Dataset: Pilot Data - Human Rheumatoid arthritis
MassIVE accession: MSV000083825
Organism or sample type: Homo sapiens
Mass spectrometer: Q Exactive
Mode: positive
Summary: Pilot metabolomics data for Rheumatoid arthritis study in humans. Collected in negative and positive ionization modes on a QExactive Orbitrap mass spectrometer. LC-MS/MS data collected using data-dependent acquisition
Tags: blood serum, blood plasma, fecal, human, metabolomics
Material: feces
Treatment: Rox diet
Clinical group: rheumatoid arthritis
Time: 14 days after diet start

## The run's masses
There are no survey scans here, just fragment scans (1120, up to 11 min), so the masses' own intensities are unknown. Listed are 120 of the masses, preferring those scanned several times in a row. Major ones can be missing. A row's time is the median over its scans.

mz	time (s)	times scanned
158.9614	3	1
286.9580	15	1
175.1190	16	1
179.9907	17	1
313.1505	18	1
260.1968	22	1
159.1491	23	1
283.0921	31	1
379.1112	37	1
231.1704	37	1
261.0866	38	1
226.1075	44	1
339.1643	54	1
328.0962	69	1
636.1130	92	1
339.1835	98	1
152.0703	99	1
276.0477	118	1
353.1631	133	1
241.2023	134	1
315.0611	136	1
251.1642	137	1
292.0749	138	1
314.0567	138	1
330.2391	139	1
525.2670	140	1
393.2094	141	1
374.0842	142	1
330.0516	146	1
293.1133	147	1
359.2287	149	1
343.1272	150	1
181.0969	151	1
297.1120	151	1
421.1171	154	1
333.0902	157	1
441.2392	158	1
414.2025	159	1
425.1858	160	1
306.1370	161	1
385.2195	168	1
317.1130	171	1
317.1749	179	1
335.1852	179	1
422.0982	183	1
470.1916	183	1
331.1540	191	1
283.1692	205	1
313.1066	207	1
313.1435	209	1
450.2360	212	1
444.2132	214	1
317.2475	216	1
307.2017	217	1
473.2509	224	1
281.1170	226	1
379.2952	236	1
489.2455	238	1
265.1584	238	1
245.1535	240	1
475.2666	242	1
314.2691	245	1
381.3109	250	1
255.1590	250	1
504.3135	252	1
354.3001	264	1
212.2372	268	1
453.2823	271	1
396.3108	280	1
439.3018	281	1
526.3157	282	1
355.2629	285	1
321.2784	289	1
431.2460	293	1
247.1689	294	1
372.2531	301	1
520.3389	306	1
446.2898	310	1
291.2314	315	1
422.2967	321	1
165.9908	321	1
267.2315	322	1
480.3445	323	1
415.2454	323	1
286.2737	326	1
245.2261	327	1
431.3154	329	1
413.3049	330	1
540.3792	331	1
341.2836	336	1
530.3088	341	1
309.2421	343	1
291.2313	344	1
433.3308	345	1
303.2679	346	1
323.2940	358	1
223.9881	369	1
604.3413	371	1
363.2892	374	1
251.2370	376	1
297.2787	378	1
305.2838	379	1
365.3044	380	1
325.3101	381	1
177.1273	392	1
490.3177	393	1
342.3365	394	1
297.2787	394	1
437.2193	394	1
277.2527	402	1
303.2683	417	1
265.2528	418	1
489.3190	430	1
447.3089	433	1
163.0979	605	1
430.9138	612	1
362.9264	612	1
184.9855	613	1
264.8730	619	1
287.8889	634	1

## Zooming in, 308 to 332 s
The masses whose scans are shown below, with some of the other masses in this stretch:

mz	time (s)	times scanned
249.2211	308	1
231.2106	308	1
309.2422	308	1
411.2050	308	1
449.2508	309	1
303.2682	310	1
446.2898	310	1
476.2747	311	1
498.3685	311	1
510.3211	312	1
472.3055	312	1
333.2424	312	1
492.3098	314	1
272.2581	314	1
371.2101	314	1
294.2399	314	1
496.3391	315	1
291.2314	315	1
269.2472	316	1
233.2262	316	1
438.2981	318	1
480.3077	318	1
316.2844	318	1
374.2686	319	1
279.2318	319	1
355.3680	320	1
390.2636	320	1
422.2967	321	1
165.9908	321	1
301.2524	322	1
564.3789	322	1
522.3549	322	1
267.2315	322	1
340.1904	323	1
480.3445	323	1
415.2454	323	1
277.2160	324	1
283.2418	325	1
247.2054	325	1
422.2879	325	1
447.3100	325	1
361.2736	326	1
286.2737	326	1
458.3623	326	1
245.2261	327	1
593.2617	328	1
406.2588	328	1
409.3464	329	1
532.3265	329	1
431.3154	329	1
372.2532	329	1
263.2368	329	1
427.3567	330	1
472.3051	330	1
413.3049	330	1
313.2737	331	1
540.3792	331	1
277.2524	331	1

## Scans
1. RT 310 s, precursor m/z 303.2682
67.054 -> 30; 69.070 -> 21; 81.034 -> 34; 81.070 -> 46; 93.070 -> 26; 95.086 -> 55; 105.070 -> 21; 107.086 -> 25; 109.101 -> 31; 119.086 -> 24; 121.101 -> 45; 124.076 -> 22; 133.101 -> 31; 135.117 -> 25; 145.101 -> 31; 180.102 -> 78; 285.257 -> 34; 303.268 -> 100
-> Ion formula C21H35O+; adduct and structure open.
Assigned peaks: m/z 303.268 C21H35O+ precursor; m/z 285.257 C21H33+ (H2O lost); m/z 145.101 C11H13+; m/z 135.117 C10H15+; m/z 133.101 C10H13+; m/z 121.101 C9H13+; m/z 119.086 C9H11+; m/z 109.101 C8H13+; m/z 107.086 C8H11+; m/z 105.070 C8H9+; m/z 95.086 C7H11+; m/z 93.070 C7H9+; m/z 81.070 C6H9+; m/z 81.034 C5H5O+; m/z 69.070 C5H9+; m/z 67.054 C5H7+

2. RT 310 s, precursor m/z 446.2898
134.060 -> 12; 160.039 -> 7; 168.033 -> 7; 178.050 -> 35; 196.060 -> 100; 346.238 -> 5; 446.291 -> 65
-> Ion formula probably C26H40NO5+.
Assigned peaks: m/z 446.291 C26H40NO5+ precursor; m/z 346.238 C21H32NO3+; m/z 196.060 C9H10NO4+; m/z 178.050 C9H8NO3+; m/z 160.039 C9H6NO2+; m/z 134.060 C8H8NO+

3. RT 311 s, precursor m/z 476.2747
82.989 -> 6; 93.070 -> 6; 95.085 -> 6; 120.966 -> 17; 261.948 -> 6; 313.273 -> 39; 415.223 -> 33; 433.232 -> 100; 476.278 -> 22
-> A weak lead: LPE 16:0, C21H44NO7P, [M+Na]+.
Assigned peaks: m/z 476.278 C21H44NNaO7P+ precursor; m/z 433.232 C19H39NaO7P+ (C2H5N lost); m/z 415.223 C19H37NaO6P+ (C2H7NO lost); m/z 313.273 C19H37O3+; m/z 95.085 C7H11+; m/z 93.070 C7H9+

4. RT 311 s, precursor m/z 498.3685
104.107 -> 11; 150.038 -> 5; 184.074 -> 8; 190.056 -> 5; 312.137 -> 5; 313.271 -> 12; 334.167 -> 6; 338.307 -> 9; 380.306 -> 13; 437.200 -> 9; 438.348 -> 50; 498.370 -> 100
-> Losses from the precursor: C2H4O2 to 438.348. Low-mass fragments fit 104.107 C5H14NO+. Commonly read as 104.107 (choline), though other structures fit.

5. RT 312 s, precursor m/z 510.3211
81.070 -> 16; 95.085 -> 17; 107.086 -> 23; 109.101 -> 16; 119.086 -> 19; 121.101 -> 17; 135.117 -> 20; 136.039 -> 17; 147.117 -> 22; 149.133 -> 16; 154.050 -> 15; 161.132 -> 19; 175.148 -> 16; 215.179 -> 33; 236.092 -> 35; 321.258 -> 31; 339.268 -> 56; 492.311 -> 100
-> Ion formula probably C31H44NO5+.
Ranked candidates for C31H45NO6 [M+H-H2O]+: CC(CCC(=O)Nc1ccc(O)c(C(=O)O)c1)C1CCC2C3CCC4CC(O)CCC4(C)C3CC(O)C12C (in silico) (0.20); something else (0.80)
Assigned peaks: m/z 492.311 C31H42NO4+ (H2O lost); m/z 339.268 C24H35O+; m/z 321.258 C24H33+; m/z 236.092 C12H14NO4+; m/z 215.179 C16H23+; m/z 175.148 C13H19+; m/z 161.132 C12H17+; m/z 154.050 C7H8NO3+; m/z 149.133 C11H17+; m/z 147.117 C11H15+; m/z 136.039 C7H6NO2+; m/z 135.117 C10H15+; m/z 121.101 C9H13+; m/z 119.086 C9H11+; m/z 109.101 C8H13+; m/z 107.086 C8H11+; m/z 95.085 C7H11+; m/z 81.070 C6H9+

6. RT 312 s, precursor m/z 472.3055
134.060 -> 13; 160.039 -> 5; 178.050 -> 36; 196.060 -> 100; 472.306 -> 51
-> Level 4: C28H41NO5 | [M+H]+.
Assigned peaks: m/z 472.306 C28H42NO5+ precursor; m/z 196.060 C9H10NO4+; m/z 178.050 C9H8NO3+; m/z 160.039 C9H6NO2+; m/z 134.060 C8H8NO+

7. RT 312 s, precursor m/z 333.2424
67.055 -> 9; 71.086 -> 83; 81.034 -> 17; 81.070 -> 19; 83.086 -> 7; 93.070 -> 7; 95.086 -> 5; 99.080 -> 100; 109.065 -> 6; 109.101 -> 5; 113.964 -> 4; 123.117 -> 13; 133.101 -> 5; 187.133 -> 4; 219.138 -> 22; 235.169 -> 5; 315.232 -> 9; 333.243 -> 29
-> Ion formula C21H33O3+; adduct and structure open.
Assigned peaks: m/z 333.243 C21H33O3+ precursor; m/z 315.232 C21H31O2+ (H2O lost); m/z 235.169 C15H23O2+ (C6H10O lost); m/z 219.138 C14H19O2+; m/z 187.133 C10H19O3+; m/z 133.101 C10H13+; m/z 123.117 C9H15+; m/z 109.101 C8H13+; m/z 109.065 C7H9O+; m/z 99.080 C6H11O+; m/z 95.086 C7H11+; m/z 93.070 C7H9+; m/z 83.086 C6H11+; m/z 81.070 C6H9+; m/z 81.034 C5H5O+; m/z 71.086 C5H11+; m/z 67.055 C5H7+

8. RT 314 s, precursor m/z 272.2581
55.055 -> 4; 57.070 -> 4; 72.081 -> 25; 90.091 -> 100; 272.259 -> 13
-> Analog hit: Lauric isopropanolamide | CCCCCCCCCCCC(=O)NCC(C)O | [M+H]+ | delta +14.0157 | +CH2. So [M+H]+ of C16H33NO2. Suggests one more CH2 (methylated form or homolog).
Assigned peaks: m/z 272.259 C16H34NO2+ precursor; m/z 90.091 C4H12NO+; m/z 72.081 C4H10N+; m/z 57.070 C4H9+

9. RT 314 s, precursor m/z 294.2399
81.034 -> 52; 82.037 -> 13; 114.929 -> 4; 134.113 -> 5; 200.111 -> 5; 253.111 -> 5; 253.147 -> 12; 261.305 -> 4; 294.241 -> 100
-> Elutes with scan 8, and the two masses fit one molecule, C16H33NO2, as [M+H]+ there and [M+Na]+ here. That would make the ion C16H33NNaO2+.
Assigned peaks: m/z 294.241 C16H33NNaO2+ precursor; m/z 81.034 C5H5O+

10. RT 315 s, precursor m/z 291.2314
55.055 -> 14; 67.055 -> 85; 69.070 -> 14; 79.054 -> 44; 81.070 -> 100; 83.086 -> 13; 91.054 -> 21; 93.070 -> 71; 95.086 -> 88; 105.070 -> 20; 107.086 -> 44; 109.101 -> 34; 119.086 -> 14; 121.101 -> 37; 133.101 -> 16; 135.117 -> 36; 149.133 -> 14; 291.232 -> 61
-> Ion formula C19H31O2+; adduct and structure open.
Assigned peaks: m/z 291.232 C19H31O2+ precursor; m/z 149.133 C11H17+; m/z 135.117 C10H15+; m/z 133.101 C10H13+; m/z 121.101 C9H13+; m/z 119.086 C9H11+; m/z 109.101 C8H13+; m/z 107.086 C8H11+; m/z 105.070 C8H9+; m/z 95.086 C7H11+; m/z 93.070 C7H9+; m/z 91.054 C7H7+; m/z 83.086 C6H11+; m/z 81.070 C6H9+; m/z 79.054 C6H7+; m/z 69.070 C5H9+; m/z 67.055 C5H7+; m/z 55.055 C4H7+

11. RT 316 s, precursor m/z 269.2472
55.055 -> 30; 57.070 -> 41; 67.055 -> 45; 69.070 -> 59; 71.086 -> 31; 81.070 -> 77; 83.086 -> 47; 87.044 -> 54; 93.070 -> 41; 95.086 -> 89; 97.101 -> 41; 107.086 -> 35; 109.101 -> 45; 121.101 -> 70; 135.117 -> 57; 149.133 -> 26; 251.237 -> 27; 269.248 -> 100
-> Ion formula C17H33O2+; adduct and structure open.
Assigned peaks: m/z 269.248 C17H33O2+ precursor; m/z 251.237 C17H31O+ (H2O lost); m/z 135.117 C10H15+; m/z 121.101 C9H13+; m/z 109.101 C8H13+; m/z 107.086 C8H11+; m/z 97.101 C7H13+; m/z 95.086 C7H11+; m/z 93.070 C7H9+; m/z 87.044 C4H7O2+; m/z 83.086 C6H11+; m/z 81.070 C6H9+; m/z 71.086 C5H11+; m/z 69.070 C5H9+; m/z 67.055 C5H7+; m/z 57.070 C4H9+; m/z 55.055 C4H7+

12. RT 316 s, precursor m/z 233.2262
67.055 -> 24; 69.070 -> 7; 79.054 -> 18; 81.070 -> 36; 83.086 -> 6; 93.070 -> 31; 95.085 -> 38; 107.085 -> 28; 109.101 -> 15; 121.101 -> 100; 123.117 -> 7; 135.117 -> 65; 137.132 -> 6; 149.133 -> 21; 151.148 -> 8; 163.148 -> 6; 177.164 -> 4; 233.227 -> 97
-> Ion formula C17H29+; adduct and structure open.
Assigned peaks: m/z 233.227 C17H29+ precursor; m/z 177.164 C13H21+ (C4H8 lost); m/z 163.148 C12H19+ (C5H10 lost); m/z 151.148 C11H19+ (C6H10 lost); m/z 149.133 C11H17+ (C6H12 lost); m/z 137.132 C10H17+ (C7H12 lost); m/z 135.117 C10H15+ (C7H14 lost); m/z 123.117 C9H15+; m/z 121.101 C9H13+; m/z 109.101 C8H13+; m/z 107.085 C8H11+; m/z 95.085 C7H11+; m/z 93.070 C7H9+; m/z 83.086 C6H11+; m/z 81.070 C6H9+; m/z 79.054 C6H7+; m/z 69.070 C5H9+; m/z 67.055 C5H7+

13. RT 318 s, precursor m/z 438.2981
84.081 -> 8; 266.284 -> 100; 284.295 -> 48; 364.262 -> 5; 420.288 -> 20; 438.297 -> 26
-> Lipid LPE O-16:1 (C21H44NO6P, [M+H]+), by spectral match. The chain is known only by its carbons and double bonds.
Assigned peaks: m/z 438.297 C21H45NO6P+ precursor; m/z 420.288 C21H43NO5P+ (H2O lost); m/z 364.262 C18H39NO4P+ (C3H6O2 lost); m/z 284.295 C18H38NO+; m/z 266.284 C18H36N+; m/z 84.081 C5H10N+

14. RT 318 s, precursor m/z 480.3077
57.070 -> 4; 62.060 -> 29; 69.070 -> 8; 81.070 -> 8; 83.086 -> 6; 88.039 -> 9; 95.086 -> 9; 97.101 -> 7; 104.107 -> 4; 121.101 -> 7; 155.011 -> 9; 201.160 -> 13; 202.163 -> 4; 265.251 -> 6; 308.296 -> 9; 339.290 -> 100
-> Level 3: LPE 18:1 | C23H46NO7P | [M+H]+.
Assigned peaks: m/z 339.290 C21H39O3+; m/z 308.296 C20H38NO+; m/z 155.011 C3H8O5P+; m/z 121.101 C9H13+; m/z 97.101 C7H13+; m/z 95.086 C7H11+; m/z 88.039 C3H6NO2+; m/z 83.086 C6H11+; m/z 81.070 C6H9+; m/z 69.070 C5H9+; m/z 62.060 C2H8NO+; m/z 57.070 C4H9+

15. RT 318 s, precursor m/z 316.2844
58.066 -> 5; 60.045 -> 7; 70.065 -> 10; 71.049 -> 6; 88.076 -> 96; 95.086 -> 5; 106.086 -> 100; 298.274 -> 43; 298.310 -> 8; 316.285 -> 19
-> Likely formula C18H37NO3 ([M+H]+, ion C18H38NO3+). Likely class: Fatty Acyls.
Ranked candidates for C18H37NO3 [M+H]+: CCCCCCCCCCCCCC(=O)NC(CO)C(C)O (in silico) (0.19); something else (0.81)
Assigned peaks: m/z 316.285 C18H38NO3+ precursor; m/z 298.274 C18H36NO2+ (H2O lost); m/z 106.086 C4H12NO2+; m/z 95.086 C7H11+; m/z 88.076 C4H10NO+; m/z 71.049 C4H7O+; m/z 70.065 C4H8N+; m/z 60.045 C2H6NO+; m/z 58.066 C3H8N+

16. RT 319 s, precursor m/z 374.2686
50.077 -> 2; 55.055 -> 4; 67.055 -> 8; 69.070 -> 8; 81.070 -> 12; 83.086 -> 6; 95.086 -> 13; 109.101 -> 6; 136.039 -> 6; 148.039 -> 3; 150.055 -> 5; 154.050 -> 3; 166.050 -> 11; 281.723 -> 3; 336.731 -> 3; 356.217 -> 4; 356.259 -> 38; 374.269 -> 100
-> Ion formula C23H36NO3+; adduct and structure open. Likely class: Benzene and substituted derivatives.
Assigned peaks: m/z 374.269 C23H36NO3+ precursor; m/z 356.259 C23H34NO2+ (H2O lost); m/z 166.050 C8H8NO3+; m/z 154.050 C7H8NO3+; m/z 150.055 C8H8NO2+; m/z 148.039 C8H6NO2+; m/z 136.039 C7H6NO2+; m/z 109.101 C8H13+; m/z 95.086 C7H11+; m/z 83.086 C6H11+; m/z 81.070 C6H9+; m/z 69.070 C5H9+; m/z 67.055 C5H7+; m/z 55.055 C4H7+

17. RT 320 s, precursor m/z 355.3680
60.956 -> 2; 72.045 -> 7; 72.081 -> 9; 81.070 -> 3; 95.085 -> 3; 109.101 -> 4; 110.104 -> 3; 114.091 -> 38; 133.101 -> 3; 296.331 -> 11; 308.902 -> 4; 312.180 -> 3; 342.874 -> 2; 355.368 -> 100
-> Likely CCCCCCCCCCCCCCCCNCCCCNC(C)=O or a close isomer (C22H46N2O, [M+H]+). Likely class: Carboximidic acids and derivatives.
Assigned peaks: m/z 355.368 C22H47N2O+ precursor; m/z 296.331 C20H42N+ (C2H5NO lost); m/z 133.101 C10H13+; m/z 114.091 C6H12NO+; m/z 109.101 C8H13+; m/z 95.085 C7H11+; m/z 81.070 C6H9+; m/z 72.081 C4H10N+; m/z 72.045 C3H6NO+

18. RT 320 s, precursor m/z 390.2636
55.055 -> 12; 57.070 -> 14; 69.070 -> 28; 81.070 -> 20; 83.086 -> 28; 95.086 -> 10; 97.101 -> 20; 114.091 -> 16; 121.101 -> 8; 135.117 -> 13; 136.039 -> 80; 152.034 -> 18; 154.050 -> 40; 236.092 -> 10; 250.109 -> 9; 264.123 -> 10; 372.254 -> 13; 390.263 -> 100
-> Likely formula C23H35NO4 ([M+H]+, ion C23H36NO4+). Likely class: Benzene and substituted derivatives.
Assigned peaks: m/z 390.263 C23H36NO4+ precursor; m/z 372.254 C23H34NO3+ (H2O lost); m/z 264.123 C14H18NO4+; m/z 236.092 C12H14NO4+; m/z 154.050 C7H8NO3+; m/z 152.034 C7H6NO3+; m/z 136.039 C7H6NO2+; m/z 135.117 C10H15+; m/z 121.101 C9H13+; m/z 114.091 C6H12NO+; m/z 97.101 C7H13+; m/z 95.086 C7H11+; m/z 83.086 C6H11+; m/z 81.070 C6H9+; m/z 69.070 C5H9+; m/z 57.070 C4H9+; m/z 55.055 C4H7+

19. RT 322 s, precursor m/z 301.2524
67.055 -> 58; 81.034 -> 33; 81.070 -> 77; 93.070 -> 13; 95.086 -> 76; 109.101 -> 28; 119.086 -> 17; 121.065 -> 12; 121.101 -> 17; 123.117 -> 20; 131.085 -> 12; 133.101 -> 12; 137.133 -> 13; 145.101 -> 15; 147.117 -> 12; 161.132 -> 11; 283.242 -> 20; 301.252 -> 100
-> Ion formula C21H33O+; adduct and structure open.
Assigned peaks: m/z 301.252 C21H33O+ precursor; m/z 283.242 C21H31+ (H2O lost); m/z 161.132 C12H17+; m/z 147.117 C11H15+; m/z 145.101 C11H13+; m/z 137.133 C10H17+; m/z 133.101 C10H13+; m/z 131.085 C10H11+; m/z 123.117 C9H15+; m/z 121.101 C9H13+; m/z 121.065 C8H9O+; m/z 119.086 C9H11+; m/z 109.101 C8H13+; m/z 95.086 C7H11+; m/z 93.070 C7H9+; m/z 81.070 C6H9+; m/z 81.034 C5H5O+; m/z 67.055 C5H7+

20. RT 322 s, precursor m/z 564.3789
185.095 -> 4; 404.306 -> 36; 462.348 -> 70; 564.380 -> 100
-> Ion formula probably C34H50N3O4+.
Assigned peaks: m/z 564.380 C34H50N3O4+ precursor; m/z 462.348 C30H44N3O+; m/z 404.306 C27H38N3+

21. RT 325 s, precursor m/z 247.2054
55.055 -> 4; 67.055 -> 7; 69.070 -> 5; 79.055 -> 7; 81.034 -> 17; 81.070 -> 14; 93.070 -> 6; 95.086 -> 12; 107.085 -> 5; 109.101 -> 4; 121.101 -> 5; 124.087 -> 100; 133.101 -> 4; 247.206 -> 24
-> Ion formula C17H27O+; adduct and structure open.

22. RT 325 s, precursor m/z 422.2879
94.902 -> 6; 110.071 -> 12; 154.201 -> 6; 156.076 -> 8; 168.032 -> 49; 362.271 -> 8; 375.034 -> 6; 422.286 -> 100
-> Low-mass fragments fit 156.076 C6H10N3O2+, 110.071 C5H8N3+. Commonly read as 110.071 (histidine immonium), though other structures fit.

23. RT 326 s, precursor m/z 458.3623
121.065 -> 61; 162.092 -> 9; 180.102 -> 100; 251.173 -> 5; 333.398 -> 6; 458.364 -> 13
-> Ranked ion formulas (unconfirmed): C29H48NO3+, score 0.85. Top candidate: [M+H]+ of C29H47NO3. If C29H48NO3+: assigned ions: 180.102 C10H14NO2+, 162.092 C10H12NO+, 121.065 C8H9O+.

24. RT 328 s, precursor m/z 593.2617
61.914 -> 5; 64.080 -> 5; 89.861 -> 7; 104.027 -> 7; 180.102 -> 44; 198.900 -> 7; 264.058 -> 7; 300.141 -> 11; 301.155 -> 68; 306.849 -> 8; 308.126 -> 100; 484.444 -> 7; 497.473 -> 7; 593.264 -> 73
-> Ion formula probably C34H38N2NaO6+.
Assigned peaks: m/z 593.264 C34H38N2NaO6+ precursor; m/z 308.126 C17H19NNaO3+; m/z 300.141 C12H23NNaO6+; m/z 180.102 C10H14NO2+

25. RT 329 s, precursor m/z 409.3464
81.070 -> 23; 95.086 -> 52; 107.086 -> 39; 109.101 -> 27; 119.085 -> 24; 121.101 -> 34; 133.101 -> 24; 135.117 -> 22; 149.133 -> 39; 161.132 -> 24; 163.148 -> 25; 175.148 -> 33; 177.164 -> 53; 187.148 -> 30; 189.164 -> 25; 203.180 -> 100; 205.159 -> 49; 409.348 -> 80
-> Ion formula C29H45O+; adduct and structure open. Likely class: Prenol lipids.
Assigned peaks: m/z 409.348 C29H45O+ precursor; m/z 205.159 C14H21O+; m/z 203.180 C15H23+; m/z 189.164 C14H21+; m/z 187.148 C14H19+; m/z 177.164 C13H21+; m/z 175.148 C13H19+; m/z 163.148 C12H19+; m/z 161.132 C12H17+; m/z 149.133 C11H17+; m/z 135.117 C10H15+; m/z 133.101 C10H13+; m/z 121.101 C9H13+; m/z 119.085 C9H11+; m/z 109.101 C8H13+; m/z 107.086 C8H11+; m/z 95.086 C7H11+; m/z 81.070 C6H9+

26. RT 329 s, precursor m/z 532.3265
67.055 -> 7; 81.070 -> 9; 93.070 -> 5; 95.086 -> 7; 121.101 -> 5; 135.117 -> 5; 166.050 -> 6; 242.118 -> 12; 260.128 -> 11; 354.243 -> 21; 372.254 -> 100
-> Ion formula C30H46NO7+; adduct and structure open.
Assigned peaks: m/z 372.254 C23H34NO3+; m/z 354.243 C23H32NO2+; m/z 260.128 C15H18NO3+; m/z 242.118 C15H16NO2+; m/z 166.050 C8H8NO3+; m/z 135.117 C10H15+; m/z 121.101 C9H13+; m/z 95.086 C7H11+; m/z 93.070 C7H9+; m/z 81.070 C6H9+; m/z 67.055 C5H7+

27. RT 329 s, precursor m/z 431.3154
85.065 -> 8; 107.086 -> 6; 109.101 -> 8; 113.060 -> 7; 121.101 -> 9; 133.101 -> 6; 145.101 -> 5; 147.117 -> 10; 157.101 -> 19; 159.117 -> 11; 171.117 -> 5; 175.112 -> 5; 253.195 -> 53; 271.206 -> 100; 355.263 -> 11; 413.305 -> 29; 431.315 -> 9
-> Ion formula C27H43O4+; adduct and structure open. Likely class: Steroids and steroid derivatives.
Assigned peaks: m/z 431.315 C27H43O4+ precursor; m/z 413.305 C27H41O3+ (H2O lost); m/z 355.263 C24H35O2+ (C3H8O2 lost); m/z 271.206 C19H27O+; m/z 253.195 C19H25+; m/z 175.112 C12H15O+; m/z 171.117 C13H15+; m/z 159.117 C12H15+; m/z 157.101 C12H13+; m/z 147.117 C11H15+; m/z 145.101 C11H13+; m/z 133.101 C10H13+; m/z 121.101 C9H13+; m/z 113.060 C6H9O2+; m/z 109.101 C8H13+; m/z 107.086 C8H11+; m/z 85.065 C5H9O+

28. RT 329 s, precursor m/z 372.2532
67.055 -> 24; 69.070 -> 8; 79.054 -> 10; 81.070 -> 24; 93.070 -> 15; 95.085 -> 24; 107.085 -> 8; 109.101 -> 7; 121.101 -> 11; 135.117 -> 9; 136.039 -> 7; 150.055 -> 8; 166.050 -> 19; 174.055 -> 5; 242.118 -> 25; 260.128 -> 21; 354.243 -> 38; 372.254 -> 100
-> Ion formula C23H34NO3+; adduct and structure open.
Assigned peaks: m/z 372.254 C23H34NO3+ precursor; m/z 354.243 C23H32NO2+ (H2O lost); m/z 260.128 C15H18NO3+; m/z 242.118 C15H16NO2+; m/z 174.055 C10H8NO2+; m/z 166.050 C8H8NO3+; m/z 150.055 C8H8NO2+; m/z 136.039 C7H6NO2+; m/z 135.117 C10H15+; m/z 121.101 C9H13+; m/z 109.101 C8H13+; m/z 107.085 C8H11+; m/z 95.085 C7H11+; m/z 93.070 C7H9+; m/z 81.070 C6H9+; m/z 79.054 C6H7+; m/z 69.070 C5H9+; m/z 67.055 C5H7+

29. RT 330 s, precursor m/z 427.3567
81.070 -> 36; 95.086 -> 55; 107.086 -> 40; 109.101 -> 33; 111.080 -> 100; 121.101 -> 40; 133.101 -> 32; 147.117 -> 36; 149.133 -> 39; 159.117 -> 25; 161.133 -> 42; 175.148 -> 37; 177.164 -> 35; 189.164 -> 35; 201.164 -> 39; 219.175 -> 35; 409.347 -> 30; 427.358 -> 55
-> Ion formula C29H47O2+; adduct and structure open.
Assigned peaks: m/z 427.358 C29H47O2+ precursor; m/z 409.347 C29H45O+ (H2O lost); m/z 219.175 C15H23O+; m/z 201.164 C15H21+; m/z 189.164 C14H21+; m/z 177.164 C13H21+; m/z 175.148 C13H19+; m/z 161.133 C12H17+; m/z 159.117 C12H15+; m/z 149.133 C11H17+; m/z 147.117 C11H15+; m/z 133.101 C10H13+; m/z 121.101 C9H13+; m/z 111.080 C7H11O+; m/z 109.101 C8H13+; m/z 107.086 C8H11+; m/z 95.086 C7H11+; m/z 81.070 C6H9+

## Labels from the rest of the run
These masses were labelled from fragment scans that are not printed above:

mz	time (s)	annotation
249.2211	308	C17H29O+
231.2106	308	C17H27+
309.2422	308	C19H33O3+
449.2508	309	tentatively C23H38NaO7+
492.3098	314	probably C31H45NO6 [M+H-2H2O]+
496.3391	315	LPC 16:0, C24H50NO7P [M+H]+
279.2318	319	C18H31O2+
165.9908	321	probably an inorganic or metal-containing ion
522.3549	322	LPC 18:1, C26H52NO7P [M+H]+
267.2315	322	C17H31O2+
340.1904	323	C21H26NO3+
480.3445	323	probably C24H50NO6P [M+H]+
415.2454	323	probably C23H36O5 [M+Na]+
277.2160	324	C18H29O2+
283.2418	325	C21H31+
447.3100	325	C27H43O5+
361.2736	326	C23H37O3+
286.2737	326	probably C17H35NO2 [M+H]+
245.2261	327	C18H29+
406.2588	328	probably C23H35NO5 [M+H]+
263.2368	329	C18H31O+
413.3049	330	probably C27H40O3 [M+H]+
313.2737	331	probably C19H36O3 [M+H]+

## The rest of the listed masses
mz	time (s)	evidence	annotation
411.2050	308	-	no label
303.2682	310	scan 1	C21H35O+
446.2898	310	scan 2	tentatively C26H40NO5+
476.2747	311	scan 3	tentatively LPE 16:0, C21H44NO7P [M+Na]+
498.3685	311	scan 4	no label
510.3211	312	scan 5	tentatively C31H44NO5+
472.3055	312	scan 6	probably C28H41NO5 [M+H]+
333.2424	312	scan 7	C21H33O3+
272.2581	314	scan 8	probably C16H33NO2 [M+H]+
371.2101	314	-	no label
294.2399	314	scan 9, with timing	probably [M+Na]+ of the molecule that gives 272.2581 (C16H33NO2)
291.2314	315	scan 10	C19H31O2+
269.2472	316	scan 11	C17H33O2+
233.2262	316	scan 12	C17H29+
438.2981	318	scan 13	putatively LPE O-16:1, C21H44NO6P [M+H]+
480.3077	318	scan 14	LPE 18:1, C23H46NO7P [M+H]+
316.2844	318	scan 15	probably C18H37NO3 [M+H]+
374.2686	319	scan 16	C23H36NO3+
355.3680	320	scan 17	likely CCCCCCCCCCCCCCCCNCCCCNC(C)=O or an isomer, C22H46N2O [M+H]+, usually a lab contaminant
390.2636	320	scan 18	probably C23H35NO4 [M+H]+
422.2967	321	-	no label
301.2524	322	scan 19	C21H33O+
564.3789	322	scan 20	tentatively C34H50N3O4+
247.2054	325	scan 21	probably C17H27O+
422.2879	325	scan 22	no label
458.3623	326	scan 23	no label
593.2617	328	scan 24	tentatively C34H38N2NaO6+
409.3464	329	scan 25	C29H45O+
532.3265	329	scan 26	C30H46NO7+
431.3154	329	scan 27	C27H43O4+
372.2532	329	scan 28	C23H34NO3+
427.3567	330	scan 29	C29H47O2+
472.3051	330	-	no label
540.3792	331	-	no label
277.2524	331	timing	probably [M+H-2H2O]+ of the molecule that gives 313.2737 (C19H36O3)

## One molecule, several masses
- At 314 s, 2 masses probably come from one molecule, C16H33NO2: 272.2581 [M+H]+ and 294.2399 [M+Na]+.
- At 331 s, 2 masses probably come from one molecule, C19H36O3: 313.2737 [M+H]+ and 277.2524 [M+H-2H2O]+.